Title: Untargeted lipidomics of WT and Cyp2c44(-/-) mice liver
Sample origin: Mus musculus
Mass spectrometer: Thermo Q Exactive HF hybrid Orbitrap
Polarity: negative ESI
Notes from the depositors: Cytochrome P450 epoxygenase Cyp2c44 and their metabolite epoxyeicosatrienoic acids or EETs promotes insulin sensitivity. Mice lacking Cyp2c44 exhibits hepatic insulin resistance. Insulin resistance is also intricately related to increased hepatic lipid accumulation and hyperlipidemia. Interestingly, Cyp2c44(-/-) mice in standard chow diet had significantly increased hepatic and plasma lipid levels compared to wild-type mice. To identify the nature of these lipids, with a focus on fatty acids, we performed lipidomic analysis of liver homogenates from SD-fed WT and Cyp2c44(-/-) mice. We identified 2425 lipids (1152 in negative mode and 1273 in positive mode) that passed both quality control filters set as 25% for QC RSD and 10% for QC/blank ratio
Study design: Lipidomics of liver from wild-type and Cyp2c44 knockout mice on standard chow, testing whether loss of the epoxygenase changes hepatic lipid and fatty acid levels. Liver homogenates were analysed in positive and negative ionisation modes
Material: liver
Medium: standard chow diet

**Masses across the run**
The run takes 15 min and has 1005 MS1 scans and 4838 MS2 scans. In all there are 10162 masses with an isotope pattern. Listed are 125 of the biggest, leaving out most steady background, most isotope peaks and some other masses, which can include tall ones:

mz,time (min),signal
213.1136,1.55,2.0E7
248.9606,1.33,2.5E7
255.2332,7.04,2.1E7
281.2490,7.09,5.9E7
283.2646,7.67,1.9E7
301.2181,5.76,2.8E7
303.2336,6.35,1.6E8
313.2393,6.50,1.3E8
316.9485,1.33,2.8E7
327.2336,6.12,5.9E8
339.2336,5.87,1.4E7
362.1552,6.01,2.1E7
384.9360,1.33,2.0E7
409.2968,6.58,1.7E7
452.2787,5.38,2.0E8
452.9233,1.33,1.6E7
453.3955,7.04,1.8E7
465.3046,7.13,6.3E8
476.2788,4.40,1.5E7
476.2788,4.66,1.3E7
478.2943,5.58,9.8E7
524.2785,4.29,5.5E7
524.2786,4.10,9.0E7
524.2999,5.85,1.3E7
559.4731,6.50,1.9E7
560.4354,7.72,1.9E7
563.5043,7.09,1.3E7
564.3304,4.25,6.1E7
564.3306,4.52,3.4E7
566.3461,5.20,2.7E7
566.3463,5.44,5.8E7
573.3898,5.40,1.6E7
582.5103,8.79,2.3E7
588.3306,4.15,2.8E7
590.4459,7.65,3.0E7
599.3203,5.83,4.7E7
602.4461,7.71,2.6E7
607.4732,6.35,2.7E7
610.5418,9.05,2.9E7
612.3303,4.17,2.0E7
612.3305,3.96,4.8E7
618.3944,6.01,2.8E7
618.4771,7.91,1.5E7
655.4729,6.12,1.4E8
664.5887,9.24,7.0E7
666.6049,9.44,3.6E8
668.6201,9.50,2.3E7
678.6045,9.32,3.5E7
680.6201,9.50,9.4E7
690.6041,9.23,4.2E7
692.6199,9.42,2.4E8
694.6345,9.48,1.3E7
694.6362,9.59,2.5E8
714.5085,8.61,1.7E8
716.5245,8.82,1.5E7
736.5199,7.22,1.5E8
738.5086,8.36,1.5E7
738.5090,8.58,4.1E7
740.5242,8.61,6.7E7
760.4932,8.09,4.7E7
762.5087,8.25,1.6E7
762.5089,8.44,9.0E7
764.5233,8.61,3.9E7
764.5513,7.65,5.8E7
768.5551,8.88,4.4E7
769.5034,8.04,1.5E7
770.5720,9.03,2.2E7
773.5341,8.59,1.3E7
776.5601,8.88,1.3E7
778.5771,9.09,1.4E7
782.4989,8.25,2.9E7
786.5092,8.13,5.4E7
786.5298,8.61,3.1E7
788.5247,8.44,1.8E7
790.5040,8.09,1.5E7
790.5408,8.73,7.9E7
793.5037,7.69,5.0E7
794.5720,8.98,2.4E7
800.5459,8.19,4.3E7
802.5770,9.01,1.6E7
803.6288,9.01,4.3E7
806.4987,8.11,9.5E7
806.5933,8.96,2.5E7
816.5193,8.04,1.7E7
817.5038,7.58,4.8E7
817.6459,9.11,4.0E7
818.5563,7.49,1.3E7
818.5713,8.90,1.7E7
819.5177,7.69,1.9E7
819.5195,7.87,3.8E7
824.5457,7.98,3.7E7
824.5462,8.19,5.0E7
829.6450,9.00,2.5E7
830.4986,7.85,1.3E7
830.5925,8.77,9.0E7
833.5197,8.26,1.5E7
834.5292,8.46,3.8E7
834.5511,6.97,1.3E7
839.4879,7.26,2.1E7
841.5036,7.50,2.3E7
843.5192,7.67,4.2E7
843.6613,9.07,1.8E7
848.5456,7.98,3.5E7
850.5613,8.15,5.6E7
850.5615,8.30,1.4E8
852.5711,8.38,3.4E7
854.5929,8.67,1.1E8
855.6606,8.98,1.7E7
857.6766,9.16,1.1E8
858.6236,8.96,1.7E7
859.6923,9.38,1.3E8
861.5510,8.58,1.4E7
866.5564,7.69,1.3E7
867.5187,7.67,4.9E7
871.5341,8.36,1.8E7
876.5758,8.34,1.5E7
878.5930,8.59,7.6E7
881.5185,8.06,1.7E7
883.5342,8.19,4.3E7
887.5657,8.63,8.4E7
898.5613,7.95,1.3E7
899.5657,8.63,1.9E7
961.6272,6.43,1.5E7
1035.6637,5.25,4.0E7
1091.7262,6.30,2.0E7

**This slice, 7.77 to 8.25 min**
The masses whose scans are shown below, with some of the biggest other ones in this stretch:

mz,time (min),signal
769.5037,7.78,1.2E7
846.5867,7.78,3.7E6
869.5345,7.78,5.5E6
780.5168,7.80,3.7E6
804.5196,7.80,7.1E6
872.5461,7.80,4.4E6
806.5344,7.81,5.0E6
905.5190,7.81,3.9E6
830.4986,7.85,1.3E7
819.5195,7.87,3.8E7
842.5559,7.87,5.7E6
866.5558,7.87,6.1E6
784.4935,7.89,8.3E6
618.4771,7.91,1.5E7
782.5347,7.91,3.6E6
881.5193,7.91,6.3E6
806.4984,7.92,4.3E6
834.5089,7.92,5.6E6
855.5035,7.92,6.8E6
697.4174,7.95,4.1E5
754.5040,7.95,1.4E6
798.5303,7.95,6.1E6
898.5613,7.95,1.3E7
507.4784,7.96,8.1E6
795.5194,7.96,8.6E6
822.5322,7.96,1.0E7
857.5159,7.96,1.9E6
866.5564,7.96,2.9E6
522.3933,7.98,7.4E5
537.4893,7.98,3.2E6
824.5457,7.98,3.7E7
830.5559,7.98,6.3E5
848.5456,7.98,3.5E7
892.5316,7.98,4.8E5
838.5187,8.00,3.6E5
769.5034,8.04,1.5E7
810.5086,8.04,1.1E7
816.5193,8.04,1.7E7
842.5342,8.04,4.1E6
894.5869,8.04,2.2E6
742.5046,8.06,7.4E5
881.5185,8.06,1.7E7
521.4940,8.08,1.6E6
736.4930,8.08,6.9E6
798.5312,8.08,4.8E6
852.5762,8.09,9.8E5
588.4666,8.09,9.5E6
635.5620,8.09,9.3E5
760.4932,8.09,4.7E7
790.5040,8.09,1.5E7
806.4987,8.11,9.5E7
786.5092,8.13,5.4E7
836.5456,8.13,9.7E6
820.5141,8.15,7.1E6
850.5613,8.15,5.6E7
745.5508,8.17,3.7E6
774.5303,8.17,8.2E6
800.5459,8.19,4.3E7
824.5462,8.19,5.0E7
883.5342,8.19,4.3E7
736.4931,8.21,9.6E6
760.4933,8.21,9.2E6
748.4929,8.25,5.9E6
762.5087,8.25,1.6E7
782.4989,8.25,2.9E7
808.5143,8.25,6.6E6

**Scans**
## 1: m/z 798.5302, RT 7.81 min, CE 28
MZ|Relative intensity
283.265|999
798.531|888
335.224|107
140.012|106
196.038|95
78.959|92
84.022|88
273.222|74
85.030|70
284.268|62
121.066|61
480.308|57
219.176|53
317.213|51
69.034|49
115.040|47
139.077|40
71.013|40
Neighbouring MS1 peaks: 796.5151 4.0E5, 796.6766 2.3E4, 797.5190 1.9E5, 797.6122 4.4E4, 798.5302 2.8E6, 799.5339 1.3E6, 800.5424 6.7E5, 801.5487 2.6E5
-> Likely the lipid PE 38:4;O2 (C43H78NO10P, [M-H]-).
Annotated peaks:
- 69.034 C4H5O-
- 71.013 C3H3O2-
- 78.959 O3P-
- 85.030 C4H5O2-
- 115.040 C5H7O3-
- 121.066 C8H9O-
- 139.077 C8H11O2-
- 140.012 C2H7NO4P-
- 196.038 C5H11NO5P-
- 219.176 C15H23O-
- 273.222 C19H29O-
- 283.265 C18H35O2-
- 317.213 C20H29O3-
- 335.224 C20H31O4-
- 798.531 C43H77NO10P- (precursor)

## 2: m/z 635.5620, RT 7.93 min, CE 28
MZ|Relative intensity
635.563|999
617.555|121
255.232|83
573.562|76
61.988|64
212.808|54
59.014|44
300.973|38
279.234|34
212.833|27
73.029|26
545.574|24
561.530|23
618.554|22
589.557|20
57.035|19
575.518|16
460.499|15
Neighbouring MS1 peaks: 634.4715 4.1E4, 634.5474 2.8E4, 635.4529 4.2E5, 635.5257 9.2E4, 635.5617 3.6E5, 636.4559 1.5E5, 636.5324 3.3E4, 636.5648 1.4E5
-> Tentative composition C40H75O5-. This scan alone may not settle the call. The spectrum may be mixed.

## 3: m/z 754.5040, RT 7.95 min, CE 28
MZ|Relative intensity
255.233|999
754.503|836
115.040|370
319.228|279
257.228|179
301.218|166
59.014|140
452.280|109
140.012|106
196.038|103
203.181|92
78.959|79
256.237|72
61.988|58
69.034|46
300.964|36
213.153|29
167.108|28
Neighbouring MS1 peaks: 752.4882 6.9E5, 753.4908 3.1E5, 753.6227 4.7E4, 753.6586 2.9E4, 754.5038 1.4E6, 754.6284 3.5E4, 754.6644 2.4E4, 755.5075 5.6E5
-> Ion C41H73NO9P-, likely [M-H]- of C41H74NO9P; structure open. Likely class: Glycerophospholipids.
Annotated peaks:
- 59.014 C2H3O2-
- 78.959 O3P-
- 115.040 C5H7O3-
- 140.012 C2H7NO4P-
- 196.038 C5H11NO5P-
- 203.181 C15H23-
- 255.233 C16H31O2-
- 257.228 C19H29-
- 301.218 C20H29O2-
- 319.228 C20H31O3-
- 452.280 C21H43NO7P-
- 754.503 C41H73NO9P- (precursor)

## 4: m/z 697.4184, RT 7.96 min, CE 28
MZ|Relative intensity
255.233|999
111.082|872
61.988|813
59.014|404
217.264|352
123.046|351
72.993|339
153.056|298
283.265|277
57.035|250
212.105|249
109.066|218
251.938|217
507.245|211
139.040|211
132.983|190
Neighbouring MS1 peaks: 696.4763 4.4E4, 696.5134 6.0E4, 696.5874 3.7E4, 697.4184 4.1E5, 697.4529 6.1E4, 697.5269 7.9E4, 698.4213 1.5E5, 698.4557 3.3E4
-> Tentative composition C37H61O12-. This scan alone may not settle the call.
Annotated peaks:
- 57.035 C3H5O-
- 59.014 C2H3O2-
- 72.993 C2HO3-
- 109.066 C7H9O-
- 111.082 C7H11O-
- 123.046 C7H7O2-
- 139.040 C7H7O3-
- 153.056 C8H9O3-
- 255.233 C16H31O2-
- 283.265 C18H35O2-
- 507.245 C23H39O12-

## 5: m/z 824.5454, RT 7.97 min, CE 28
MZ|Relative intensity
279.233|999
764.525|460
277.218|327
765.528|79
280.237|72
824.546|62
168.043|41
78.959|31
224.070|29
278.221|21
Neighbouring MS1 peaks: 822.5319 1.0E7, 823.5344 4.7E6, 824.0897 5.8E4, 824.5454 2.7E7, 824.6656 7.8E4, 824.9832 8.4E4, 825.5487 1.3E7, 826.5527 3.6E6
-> The fragments point to phosphatidylcholine: PC 18:2_18:3, C44H78NO8P, [M+HCOO]-.
Annotated peaks:
- 168.043 C4H11NO4P-
- 277.218 C18H29O2-
- 279.233 C18H31O2-
- 764.525 C43H75NO8P- (C2H4O2 lost)
- 824.546 C45H79NO10P- (precursor)

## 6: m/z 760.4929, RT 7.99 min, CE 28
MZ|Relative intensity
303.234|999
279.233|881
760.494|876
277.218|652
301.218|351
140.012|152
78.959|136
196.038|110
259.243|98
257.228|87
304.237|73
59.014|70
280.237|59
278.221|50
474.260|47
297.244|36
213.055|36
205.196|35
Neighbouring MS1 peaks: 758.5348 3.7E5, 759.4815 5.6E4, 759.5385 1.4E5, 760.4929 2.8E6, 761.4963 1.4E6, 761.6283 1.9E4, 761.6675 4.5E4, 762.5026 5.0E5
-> Level 3: PE 38:7 | C43H72NO8P | [M-H]-.
Annotated peaks:
- 59.014 C2H3O2-
- 78.959 O3P-
- 140.012 C2H7NO4P-
- 196.038 C5H11NO5P-
- 257.228 C19H29-
- 259.243 C19H31-
- 277.218 C18H29O2-
- 279.233 C18H31O2-
- 301.218 C20H29O2-
- 303.234 C20H31O2-
- 760.494 C43H71NO8P- (precursor)

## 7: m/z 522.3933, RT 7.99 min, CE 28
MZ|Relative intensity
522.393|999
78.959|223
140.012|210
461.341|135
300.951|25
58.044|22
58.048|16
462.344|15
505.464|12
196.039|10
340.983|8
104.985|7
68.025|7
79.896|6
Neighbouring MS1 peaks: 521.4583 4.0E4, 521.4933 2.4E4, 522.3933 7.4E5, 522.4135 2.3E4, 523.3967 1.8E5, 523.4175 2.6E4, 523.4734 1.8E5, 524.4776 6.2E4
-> Likely the lipid LPE O-22:0 (C27H58NO6P, [M-H]-).
Annotated peaks:
- 78.959 O3P-
- 140.012 C2H7NO4P-
- 196.039 C5H11NO5P-
- 461.341 C25H50O5P- (C2H7NO lost)
- 522.393 C27H57NO6P- (precursor)

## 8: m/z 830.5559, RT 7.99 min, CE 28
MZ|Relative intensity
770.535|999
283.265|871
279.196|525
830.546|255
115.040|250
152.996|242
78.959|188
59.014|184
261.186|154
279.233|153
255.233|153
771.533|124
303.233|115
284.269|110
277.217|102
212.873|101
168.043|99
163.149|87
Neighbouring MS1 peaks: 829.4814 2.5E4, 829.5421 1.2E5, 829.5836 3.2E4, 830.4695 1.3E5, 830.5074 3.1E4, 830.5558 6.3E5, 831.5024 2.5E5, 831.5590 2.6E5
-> Tentative composition C44H81NO11P-. Likely class: Glycerophospholipids.
Annotated peaks:
- 59.014 C2H3O2-
- 78.959 O3P-
- 115.040 C5H7O3-
- 152.996 C3H6O5P-
- 163.149 C12H19-
- 168.043 C4H11NO4P-
- 255.233 C16H31O2-
- 261.186 C17H25O2-
- 277.217 C18H29O2-
- 279.196 C17H27O3-
- 279.233 C18H31O2-
- 283.265 C18H35O2-
- 303.233 C20H31O2-
- 770.535 C42H77NO9P- (C2H4O2 lost)

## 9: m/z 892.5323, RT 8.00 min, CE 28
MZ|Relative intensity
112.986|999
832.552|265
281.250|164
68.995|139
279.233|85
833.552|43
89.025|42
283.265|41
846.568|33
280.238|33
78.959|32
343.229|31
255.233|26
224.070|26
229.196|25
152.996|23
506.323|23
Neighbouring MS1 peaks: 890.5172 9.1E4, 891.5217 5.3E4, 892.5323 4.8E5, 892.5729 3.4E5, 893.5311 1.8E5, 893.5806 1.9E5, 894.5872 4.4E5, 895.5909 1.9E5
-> Appears at about the same time as scan 5, and together they fit one molecule, C44H78NO8P, as [M+HCOO]- there and [M+HCOO+HCOONa]- here. That would make the ion C46H80NNaO12P-.
Annotated peaks:
- 68.995 CH2NaO2-
- 89.025 C3H5O3-
- 112.986 C2H2NaO4-
- 279.233 C18H31O2-
- 281.250 C18H33O2-
- 283.265 C18H35O2-

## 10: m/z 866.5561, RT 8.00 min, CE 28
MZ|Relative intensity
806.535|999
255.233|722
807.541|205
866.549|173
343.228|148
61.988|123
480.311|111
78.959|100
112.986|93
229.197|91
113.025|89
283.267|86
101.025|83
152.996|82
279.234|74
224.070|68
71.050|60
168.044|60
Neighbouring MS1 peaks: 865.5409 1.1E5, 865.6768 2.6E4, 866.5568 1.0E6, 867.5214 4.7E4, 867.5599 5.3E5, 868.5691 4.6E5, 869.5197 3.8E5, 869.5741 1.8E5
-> The ion is C47H81NO11P-. Likely class: Glycerophospholipids.
Annotated peaks:
- 71.050 C4H7O-
- 78.959 O3P-
- 101.025 C4H5O3-
- 113.025 C5H5O3-
- 152.996 C3H6O5P-
- 168.044 C4H11NO4P-
- 224.070 C7H15NO5P-
- 229.197 C17H25-
- 255.233 C16H31O2-
- 279.234 C18H31O2-
- 343.228 C22H31O3-
- 806.535 C45H77NO9P- (C2H4O2 lost)
- 866.549 C47H81NO11P- (precursor)

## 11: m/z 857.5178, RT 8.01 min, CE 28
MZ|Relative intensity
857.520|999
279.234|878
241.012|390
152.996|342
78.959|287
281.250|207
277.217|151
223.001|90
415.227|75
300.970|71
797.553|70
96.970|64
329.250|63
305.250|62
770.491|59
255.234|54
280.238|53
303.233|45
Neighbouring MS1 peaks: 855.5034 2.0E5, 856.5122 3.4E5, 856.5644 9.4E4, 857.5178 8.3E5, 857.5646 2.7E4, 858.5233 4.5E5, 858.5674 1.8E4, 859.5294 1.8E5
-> Level 3: PI 18:2_18:2 | C45H79O13P | [M-H]-.
Annotated peaks:
- 78.959 O3P-
- 96.970 H2O4P-
- 152.996 C3H6O5P-
- 223.001 C6H8O7P-
- 241.012 C6H10O8P-
- 255.234 C16H31O2-
- 277.217 C18H29O2-
- 279.234 C18H31O2-
- 281.250 C18H33O2-
- 303.233 C20H31O2-
- 305.250 C20H33O2-
- 329.250 C22H33O2-
- 857.520 C45H78O13P- (precursor)

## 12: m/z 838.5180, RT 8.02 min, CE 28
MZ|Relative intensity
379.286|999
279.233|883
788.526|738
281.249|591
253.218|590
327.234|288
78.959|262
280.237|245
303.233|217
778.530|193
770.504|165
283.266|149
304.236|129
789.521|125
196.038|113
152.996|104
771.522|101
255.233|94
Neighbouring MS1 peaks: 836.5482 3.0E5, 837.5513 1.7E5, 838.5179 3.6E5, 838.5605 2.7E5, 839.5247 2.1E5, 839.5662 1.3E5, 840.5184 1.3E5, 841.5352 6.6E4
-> No confident formula. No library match.

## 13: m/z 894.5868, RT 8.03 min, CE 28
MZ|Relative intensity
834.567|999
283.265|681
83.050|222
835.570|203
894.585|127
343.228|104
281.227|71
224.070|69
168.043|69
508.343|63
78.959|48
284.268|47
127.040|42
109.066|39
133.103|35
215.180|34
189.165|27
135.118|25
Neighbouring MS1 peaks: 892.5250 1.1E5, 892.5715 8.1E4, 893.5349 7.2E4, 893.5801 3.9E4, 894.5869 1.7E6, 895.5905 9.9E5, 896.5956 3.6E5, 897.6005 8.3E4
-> [M+HCOO]- of PC 40:6;O, C48H84NO9P.
Annotated peaks:
- 78.959 O3P-
- 83.050 C5H7O-
- 127.040 C6H7O3-
- 168.043 C4H11NO4P-
- 224.070 C7H15NO5P-
- 281.227 C21H29-
- 283.265 C18H35O2-
- 343.228 C22H31O3-
- 834.567 C47H81NO9P- (C2H4O2 lost)
- 894.585 C49H85NO11P- (precursor)

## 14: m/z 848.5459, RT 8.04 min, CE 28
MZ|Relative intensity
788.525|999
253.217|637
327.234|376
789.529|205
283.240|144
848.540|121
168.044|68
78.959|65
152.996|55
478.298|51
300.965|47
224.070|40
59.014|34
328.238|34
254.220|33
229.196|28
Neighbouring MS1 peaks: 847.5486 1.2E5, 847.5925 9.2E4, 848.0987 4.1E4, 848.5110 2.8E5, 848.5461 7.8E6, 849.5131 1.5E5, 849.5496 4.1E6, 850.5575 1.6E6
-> [M+HCOO]- of PC 16:1_22:6, C46H78NO8P (rule-based lipid annotation).
Annotated peaks:
- 78.959 O3P-
- 152.996 C3H6O5P-
- 168.044 C4H11NO4P-
- 253.217 C16H29O2-
- 327.234 C22H31O2-
- 478.298 C30H40NO4-
- 788.525 C45H75NO8P- (C2H4O2 lost)
- 848.540 C47H79NO10P- (precursor)

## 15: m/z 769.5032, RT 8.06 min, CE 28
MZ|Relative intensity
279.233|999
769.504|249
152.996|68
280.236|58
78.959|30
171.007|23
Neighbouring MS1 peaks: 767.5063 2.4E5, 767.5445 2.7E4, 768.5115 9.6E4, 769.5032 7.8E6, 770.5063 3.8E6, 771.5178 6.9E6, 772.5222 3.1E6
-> The fragments point to phosphatidylglycerol (or its isomer BMP): PG 18:2_18:2, C42H75O10P, [M-H]-.
Annotated peaks:
- 152.996 C3H6O5P-
- 279.233 C18H31O2-
- 769.504 C42H74O10P- (precursor)

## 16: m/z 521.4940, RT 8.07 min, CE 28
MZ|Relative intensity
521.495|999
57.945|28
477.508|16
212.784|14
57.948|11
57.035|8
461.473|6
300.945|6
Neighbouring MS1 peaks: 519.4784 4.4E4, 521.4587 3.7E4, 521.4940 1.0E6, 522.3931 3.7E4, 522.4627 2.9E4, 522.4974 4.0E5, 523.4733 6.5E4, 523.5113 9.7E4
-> Mass differences fit C2H4O2 to 461.473. Fragments with one fitting formula: 57.035 C3H5O-. No confident formula. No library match.

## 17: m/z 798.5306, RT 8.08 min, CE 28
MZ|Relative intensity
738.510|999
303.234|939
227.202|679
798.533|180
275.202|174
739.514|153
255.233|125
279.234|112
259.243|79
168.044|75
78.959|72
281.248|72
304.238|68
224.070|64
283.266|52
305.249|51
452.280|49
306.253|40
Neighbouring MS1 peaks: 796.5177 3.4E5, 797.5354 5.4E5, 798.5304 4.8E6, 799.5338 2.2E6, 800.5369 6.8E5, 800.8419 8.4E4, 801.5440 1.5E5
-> PC 14:0_20:4, C42H76NO8P, [M+HCOO]-; phosphatidylcholine by its class-specific fragments.
Annotated peaks:
- 78.959 O3P-
- 168.044 C4H11NO4P-
- 224.070 C7H15NO5P-
- 227.202 C14H27O2-
- 255.233 C16H31O2-
- 259.243 C19H31-
- 275.202 C18H27O2-
- 279.234 C18H31O2-
- 281.248 C18H33O2-
- 303.234 C20H31O2-
- 305.249 C20H33O2-
- 452.280 C21H43NO7P-
- 738.510 C41H73NO8P- (C2H4O2 lost)
- 798.533 C43H77NO10P- (precursor)

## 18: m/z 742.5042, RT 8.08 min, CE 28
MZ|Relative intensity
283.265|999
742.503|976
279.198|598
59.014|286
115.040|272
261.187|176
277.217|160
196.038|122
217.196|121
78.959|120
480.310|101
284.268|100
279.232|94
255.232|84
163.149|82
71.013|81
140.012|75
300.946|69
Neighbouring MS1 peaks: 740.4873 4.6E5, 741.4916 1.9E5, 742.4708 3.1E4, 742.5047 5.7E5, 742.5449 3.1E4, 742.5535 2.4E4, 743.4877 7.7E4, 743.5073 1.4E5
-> Ion C40H73NO9P-, likely [M-H]- of C40H74NO9P; structure open. Likely class: Glycerophospholipids. This scan alone may not settle the call.
Annotated peaks:
- 59.014 C2H3O2-
- 71.013 C3H3O2-
- 78.959 O3P-
- 115.040 C5H7O3-
- 140.012 C2H7NO4P-
- 163.149 C12H19-
- 196.038 C5H11NO5P-
- 217.196 C16H25-
- 261.187 C17H25O2-
- 277.217 C18H29O2-
- 279.198 C17H27O3-
- 279.232 C18H31O2-
- 283.265 C18H35O2-
- 480.310 C23H47NO7P-
- 742.503 C40H73NO9P- (precursor)
Structure candidates for C40H74NO9P [M-H]-, most likely first:
- CCCCCC=CCC=CCCCCCCCC(=O)OC(COC(=O)CCCCCCCCCCCCCCC)COP(=O)(O)OCCNC=O (in silico) (0.11)
- something else (0.89)

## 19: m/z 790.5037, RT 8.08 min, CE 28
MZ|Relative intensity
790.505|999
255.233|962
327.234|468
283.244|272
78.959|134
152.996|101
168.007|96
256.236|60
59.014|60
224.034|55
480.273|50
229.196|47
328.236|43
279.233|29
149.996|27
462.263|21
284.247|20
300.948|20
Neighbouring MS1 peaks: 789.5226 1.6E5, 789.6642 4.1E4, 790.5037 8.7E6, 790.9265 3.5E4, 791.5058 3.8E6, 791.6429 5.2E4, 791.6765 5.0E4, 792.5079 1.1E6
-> Ion C44H73NO9P-, likely [M-H]- of C44H74NO9P; structure open. Likely class: Glycerophospholipids.
Annotated peaks:
- 59.014 C2H3O2-
- 78.959 O3P-
- 152.996 C3H6O5P-
- 168.007 C3H7NO5P-
- 224.034 C6H11NO6P-
- 229.196 C17H25-
- 255.233 C16H31O2-
- 283.244 C21H31-
- 327.234 C22H31O2-
- 480.273 C22H43NO8P-
- 790.505 C44H73NO9P- (precursor)
Structure candidates for C44H74NO9P [M-H]-, most likely first:
- CCC=CCC=CCC=CCC=CCC=CCC=CCCC(=O)OC(COC(=O)CCCCCCCCCCCCCCC)COP(=O)(O)OCCNC=O (in silico) (0.09)
- CCC=CCC=CCC=CCC=CCC=CCC=CCCC(=O)OCC(COP(=O)(O)OCCNC(=O)CCCCCCCCCCCCC)OC(=O)CC (0.03)
- something else (0.88)

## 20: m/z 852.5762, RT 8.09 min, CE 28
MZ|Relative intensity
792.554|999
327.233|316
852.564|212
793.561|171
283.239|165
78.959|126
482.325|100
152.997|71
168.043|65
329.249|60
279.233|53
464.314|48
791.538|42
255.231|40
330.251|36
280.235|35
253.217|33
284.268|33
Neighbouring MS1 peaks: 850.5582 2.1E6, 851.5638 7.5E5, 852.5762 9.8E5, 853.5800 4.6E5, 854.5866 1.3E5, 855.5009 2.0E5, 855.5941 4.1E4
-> Likely the lipid PC 38:5 (C46H82NO8P, [M+HCOO]-).
Annotated peaks:
- 78.959 O3P-
- 152.997 C3H6O5P-
- 168.043 C4H11NO4P-
- 279.233 C18H31O2-
- 327.233 C22H31O2-
- 329.249 C22H33O2-
- 464.314 C23H47NO6P-
- 482.325 C23H49NO7P-
- 792.554 C45H79NO8P- (C2H4O2 lost)
- 793.561 C45H80NO8P-•

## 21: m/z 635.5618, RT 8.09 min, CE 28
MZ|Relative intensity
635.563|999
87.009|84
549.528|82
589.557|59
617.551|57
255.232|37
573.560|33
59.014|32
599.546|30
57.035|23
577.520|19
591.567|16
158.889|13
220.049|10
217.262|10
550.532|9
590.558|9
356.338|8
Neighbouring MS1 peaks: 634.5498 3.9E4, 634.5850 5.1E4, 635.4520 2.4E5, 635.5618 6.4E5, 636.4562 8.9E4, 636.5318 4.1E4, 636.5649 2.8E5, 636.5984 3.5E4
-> Tentative composition C40H75O5-.
Annotated peaks:
- 57.035 C3H5O-
- 59.014 C2H3O2-
- 87.009 C3H3O3-
- 255.232 C16H31O2-
- 549.528 C36H69O3- (C4H6O2 lost)
- 577.520 C37H69O4- (C3H6O lost)
- 589.557 C39H73O3- (CH2O2 lost)
- 617.551 C40H73O4- (H2O lost)
- 635.563 C40H75O5- (precursor)

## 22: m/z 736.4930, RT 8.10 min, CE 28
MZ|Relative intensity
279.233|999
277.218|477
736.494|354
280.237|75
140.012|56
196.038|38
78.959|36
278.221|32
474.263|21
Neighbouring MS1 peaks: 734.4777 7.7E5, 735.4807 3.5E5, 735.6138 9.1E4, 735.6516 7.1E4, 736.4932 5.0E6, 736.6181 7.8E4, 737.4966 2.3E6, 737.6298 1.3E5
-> PE 18:2_18:3, C41H72NO8P, [M-H]-; phosphatidylethanolamine by its class-specific fragments. Double-bond positions are not determined.
Annotated peaks:
- 140.012 C2H7NO4P-
- 277.218 C18H29O2-
- 279.233 C18H31O2-
- 736.494 C41H71NO8P- (precursor)

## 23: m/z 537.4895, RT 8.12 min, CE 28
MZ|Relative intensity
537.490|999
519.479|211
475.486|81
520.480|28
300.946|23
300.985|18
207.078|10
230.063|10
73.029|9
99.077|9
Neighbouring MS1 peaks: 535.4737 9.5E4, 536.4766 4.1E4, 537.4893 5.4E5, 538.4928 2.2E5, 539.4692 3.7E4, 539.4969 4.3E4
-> The ion is C34H65O4-. This scan alone may not settle the call.
Annotated peaks:
- 73.029 C3H5O2-
- 519.479 C34H63O3- (H2O lost)
- 537.490 C34H65O4- (precursor)

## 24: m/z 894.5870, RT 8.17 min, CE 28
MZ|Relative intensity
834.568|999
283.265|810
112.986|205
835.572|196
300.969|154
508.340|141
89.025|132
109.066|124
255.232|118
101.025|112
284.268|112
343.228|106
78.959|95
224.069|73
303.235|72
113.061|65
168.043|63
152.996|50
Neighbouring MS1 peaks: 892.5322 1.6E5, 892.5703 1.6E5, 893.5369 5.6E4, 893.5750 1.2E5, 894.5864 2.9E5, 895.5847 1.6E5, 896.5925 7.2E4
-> Likely the lipid PC 40:6;O (C48H84NO9P, [M+HCOO]-).
Annotated peaks:
- 78.959 O3P-
- 89.025 C3H5O3-
- 101.025 C4H5O3-
- 109.066 C7H9O-
- 113.061 C6H9O2-
- 152.996 C3H6O5P-
- 168.043 C4H11NO4P-
- 224.069 C7H15NO5P-
- 283.265 C18H35O2-
- 343.228 C22H31O3-
- 508.340 C25H51NO7P-
- 834.568 C47H81NO9P- (C2H4O2 lost)

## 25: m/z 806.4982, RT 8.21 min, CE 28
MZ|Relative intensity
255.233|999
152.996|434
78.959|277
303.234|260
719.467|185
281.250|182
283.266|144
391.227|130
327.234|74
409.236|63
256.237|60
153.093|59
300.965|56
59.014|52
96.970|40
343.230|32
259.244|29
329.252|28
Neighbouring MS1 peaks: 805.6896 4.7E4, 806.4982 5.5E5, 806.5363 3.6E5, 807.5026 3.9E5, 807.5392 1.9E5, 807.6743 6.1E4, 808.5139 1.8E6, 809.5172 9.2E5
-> This mass peaks at the same time as that of scan 6, and the two masses fit one molecule, C43H72NO8P, as [M-H]- there and [M+HCOO]- here. Without that clue: PS 16:0_22:6, C44H74NO10P, [M-H]-; phosphatidylserine by its class-specific fragments. Double-bond positions are not determined.
Annotated peaks:
- 59.014 C2H3O2-
- 78.959 O3P-
- 96.970 H2O4P-
- 152.996 C3H6O5P-
- 153.093 C9H13O2-
- 255.233 C16H31O2-
- 281.250 C18H33O2-
- 303.234 C20H31O2-
- 327.234 C22H31O2-
- 409.236 C19H38O7P-
- 719.467 C41H68O8P- (C3H5NO2 lost)

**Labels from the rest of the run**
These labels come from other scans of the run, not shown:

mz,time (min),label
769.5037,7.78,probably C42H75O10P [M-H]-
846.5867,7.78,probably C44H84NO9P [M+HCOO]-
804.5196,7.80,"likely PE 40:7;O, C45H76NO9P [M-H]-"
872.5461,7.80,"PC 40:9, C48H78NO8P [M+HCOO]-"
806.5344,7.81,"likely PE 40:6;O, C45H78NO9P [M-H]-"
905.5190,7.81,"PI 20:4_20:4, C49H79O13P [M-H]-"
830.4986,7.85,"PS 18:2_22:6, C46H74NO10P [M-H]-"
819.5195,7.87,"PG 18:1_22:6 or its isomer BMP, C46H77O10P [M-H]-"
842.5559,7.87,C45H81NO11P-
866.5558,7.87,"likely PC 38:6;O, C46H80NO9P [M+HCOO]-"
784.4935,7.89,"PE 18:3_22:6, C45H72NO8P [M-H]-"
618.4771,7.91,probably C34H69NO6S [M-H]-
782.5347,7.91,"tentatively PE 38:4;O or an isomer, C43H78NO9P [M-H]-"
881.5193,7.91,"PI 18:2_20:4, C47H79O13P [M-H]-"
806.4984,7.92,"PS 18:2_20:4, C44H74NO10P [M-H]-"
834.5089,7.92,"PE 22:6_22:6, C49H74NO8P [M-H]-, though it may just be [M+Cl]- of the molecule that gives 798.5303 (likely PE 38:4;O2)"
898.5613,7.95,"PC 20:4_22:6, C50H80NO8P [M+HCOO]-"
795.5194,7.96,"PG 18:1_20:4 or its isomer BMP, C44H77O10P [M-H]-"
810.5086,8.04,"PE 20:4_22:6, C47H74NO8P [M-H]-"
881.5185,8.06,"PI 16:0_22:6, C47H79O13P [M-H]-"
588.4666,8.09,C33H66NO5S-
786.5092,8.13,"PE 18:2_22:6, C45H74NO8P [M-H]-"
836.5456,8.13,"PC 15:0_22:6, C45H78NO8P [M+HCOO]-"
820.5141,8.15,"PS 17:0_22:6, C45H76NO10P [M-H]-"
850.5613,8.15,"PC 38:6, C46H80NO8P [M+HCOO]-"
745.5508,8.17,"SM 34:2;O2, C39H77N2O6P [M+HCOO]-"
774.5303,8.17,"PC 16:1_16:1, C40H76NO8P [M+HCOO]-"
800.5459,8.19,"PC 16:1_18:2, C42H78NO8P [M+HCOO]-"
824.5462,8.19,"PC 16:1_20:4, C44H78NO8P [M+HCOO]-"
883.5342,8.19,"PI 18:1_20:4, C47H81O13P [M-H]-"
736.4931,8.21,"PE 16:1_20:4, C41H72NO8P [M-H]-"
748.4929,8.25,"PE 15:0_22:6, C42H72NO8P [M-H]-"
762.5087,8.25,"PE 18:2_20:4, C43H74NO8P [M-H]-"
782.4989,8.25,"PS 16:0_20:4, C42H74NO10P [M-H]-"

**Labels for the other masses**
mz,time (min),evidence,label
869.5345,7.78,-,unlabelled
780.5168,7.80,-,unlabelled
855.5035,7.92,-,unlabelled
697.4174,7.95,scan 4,tentatively C37H61O12-
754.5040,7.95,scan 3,probably C41H74NO9P [M-H]-
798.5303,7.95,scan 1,"likely PE 38:4;O2, C43H78NO10P [M-H]-"
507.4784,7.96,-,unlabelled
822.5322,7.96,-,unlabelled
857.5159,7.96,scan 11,"PI 18:2_18:2, C45H79O13P [M-H]-"
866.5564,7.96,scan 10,C47H81NO11P-
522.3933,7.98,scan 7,"likely LPE O-22:0, C27H58NO6P [M-H]-"
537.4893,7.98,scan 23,probably C34H65O4-
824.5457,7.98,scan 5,"PC 18:2_18:3, C44H78NO8P [M+HCOO]-"
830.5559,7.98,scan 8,tentatively C44H81NO11P-
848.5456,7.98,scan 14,"PC 16:1_22:6, C46H78NO8P [M+HCOO]-"
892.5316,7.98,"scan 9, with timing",probably [M+HCOO+HCOONa]- of the molecule that gives 824.5457 (PC 18:2_18:3)
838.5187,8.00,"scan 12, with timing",probably [M+Cl]- of the molecule that gives 848.5456 (PC 16:1_22:6)
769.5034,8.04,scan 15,"PG 18:2_18:2 or its isomer BMP, C42H75O10P [M-H]-"
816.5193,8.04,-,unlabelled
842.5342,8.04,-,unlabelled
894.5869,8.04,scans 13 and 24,"PC 40:6;O, C48H84NO9P [M+HCOO]-"
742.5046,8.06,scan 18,probably C40H74NO9P [M-H]-
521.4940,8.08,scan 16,unlabelled
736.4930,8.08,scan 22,"PE 18:2_18:3, C41H72NO8P [M-H]-"
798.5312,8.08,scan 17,"PC 14:0_20:4, C42H76NO8P [M+HCOO]-"
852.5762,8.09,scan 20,"likely PC 38:5, C46H82NO8P [M+HCOO]-"
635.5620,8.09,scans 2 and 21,tentatively C40H75O5- (the spectrum may be mixed)
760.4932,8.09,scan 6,"PE 38:7, C43H72NO8P [M-H]-"
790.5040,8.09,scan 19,probably C44H74NO9P [M-H]-
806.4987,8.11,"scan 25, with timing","PS 16:0_22:6, C44H74NO10P [M-H]-, though it may just be [M+HCOO]- of the molecule that gives 760.4932 (PE 38:7)"
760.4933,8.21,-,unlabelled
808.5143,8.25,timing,probably [M+HCOO]- of the molecule that gives 762.5087 (PE 18:2_20:4)

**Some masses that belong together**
- At 7.98 min, 2 masses probably come from one molecule, PC 18:2_18:3 (C44H78NO8P): 824.5457 [M+HCOO]- and 892.5316 [M+HCOO+HCOONa]-.
- At 7.98 min, 2 masses probably come from one molecule, PC 16:1_22:6 (C46H78NO8P): 848.5456 [M+HCOO]- and 838.5187 [M+Cl]-.
- At 8.25 min, 2 masses probably come from one molecule, PE 18:2_20:4 (C43H74NO8P): 762.5087 [M-H]- and 808.5143 [M+HCOO]-.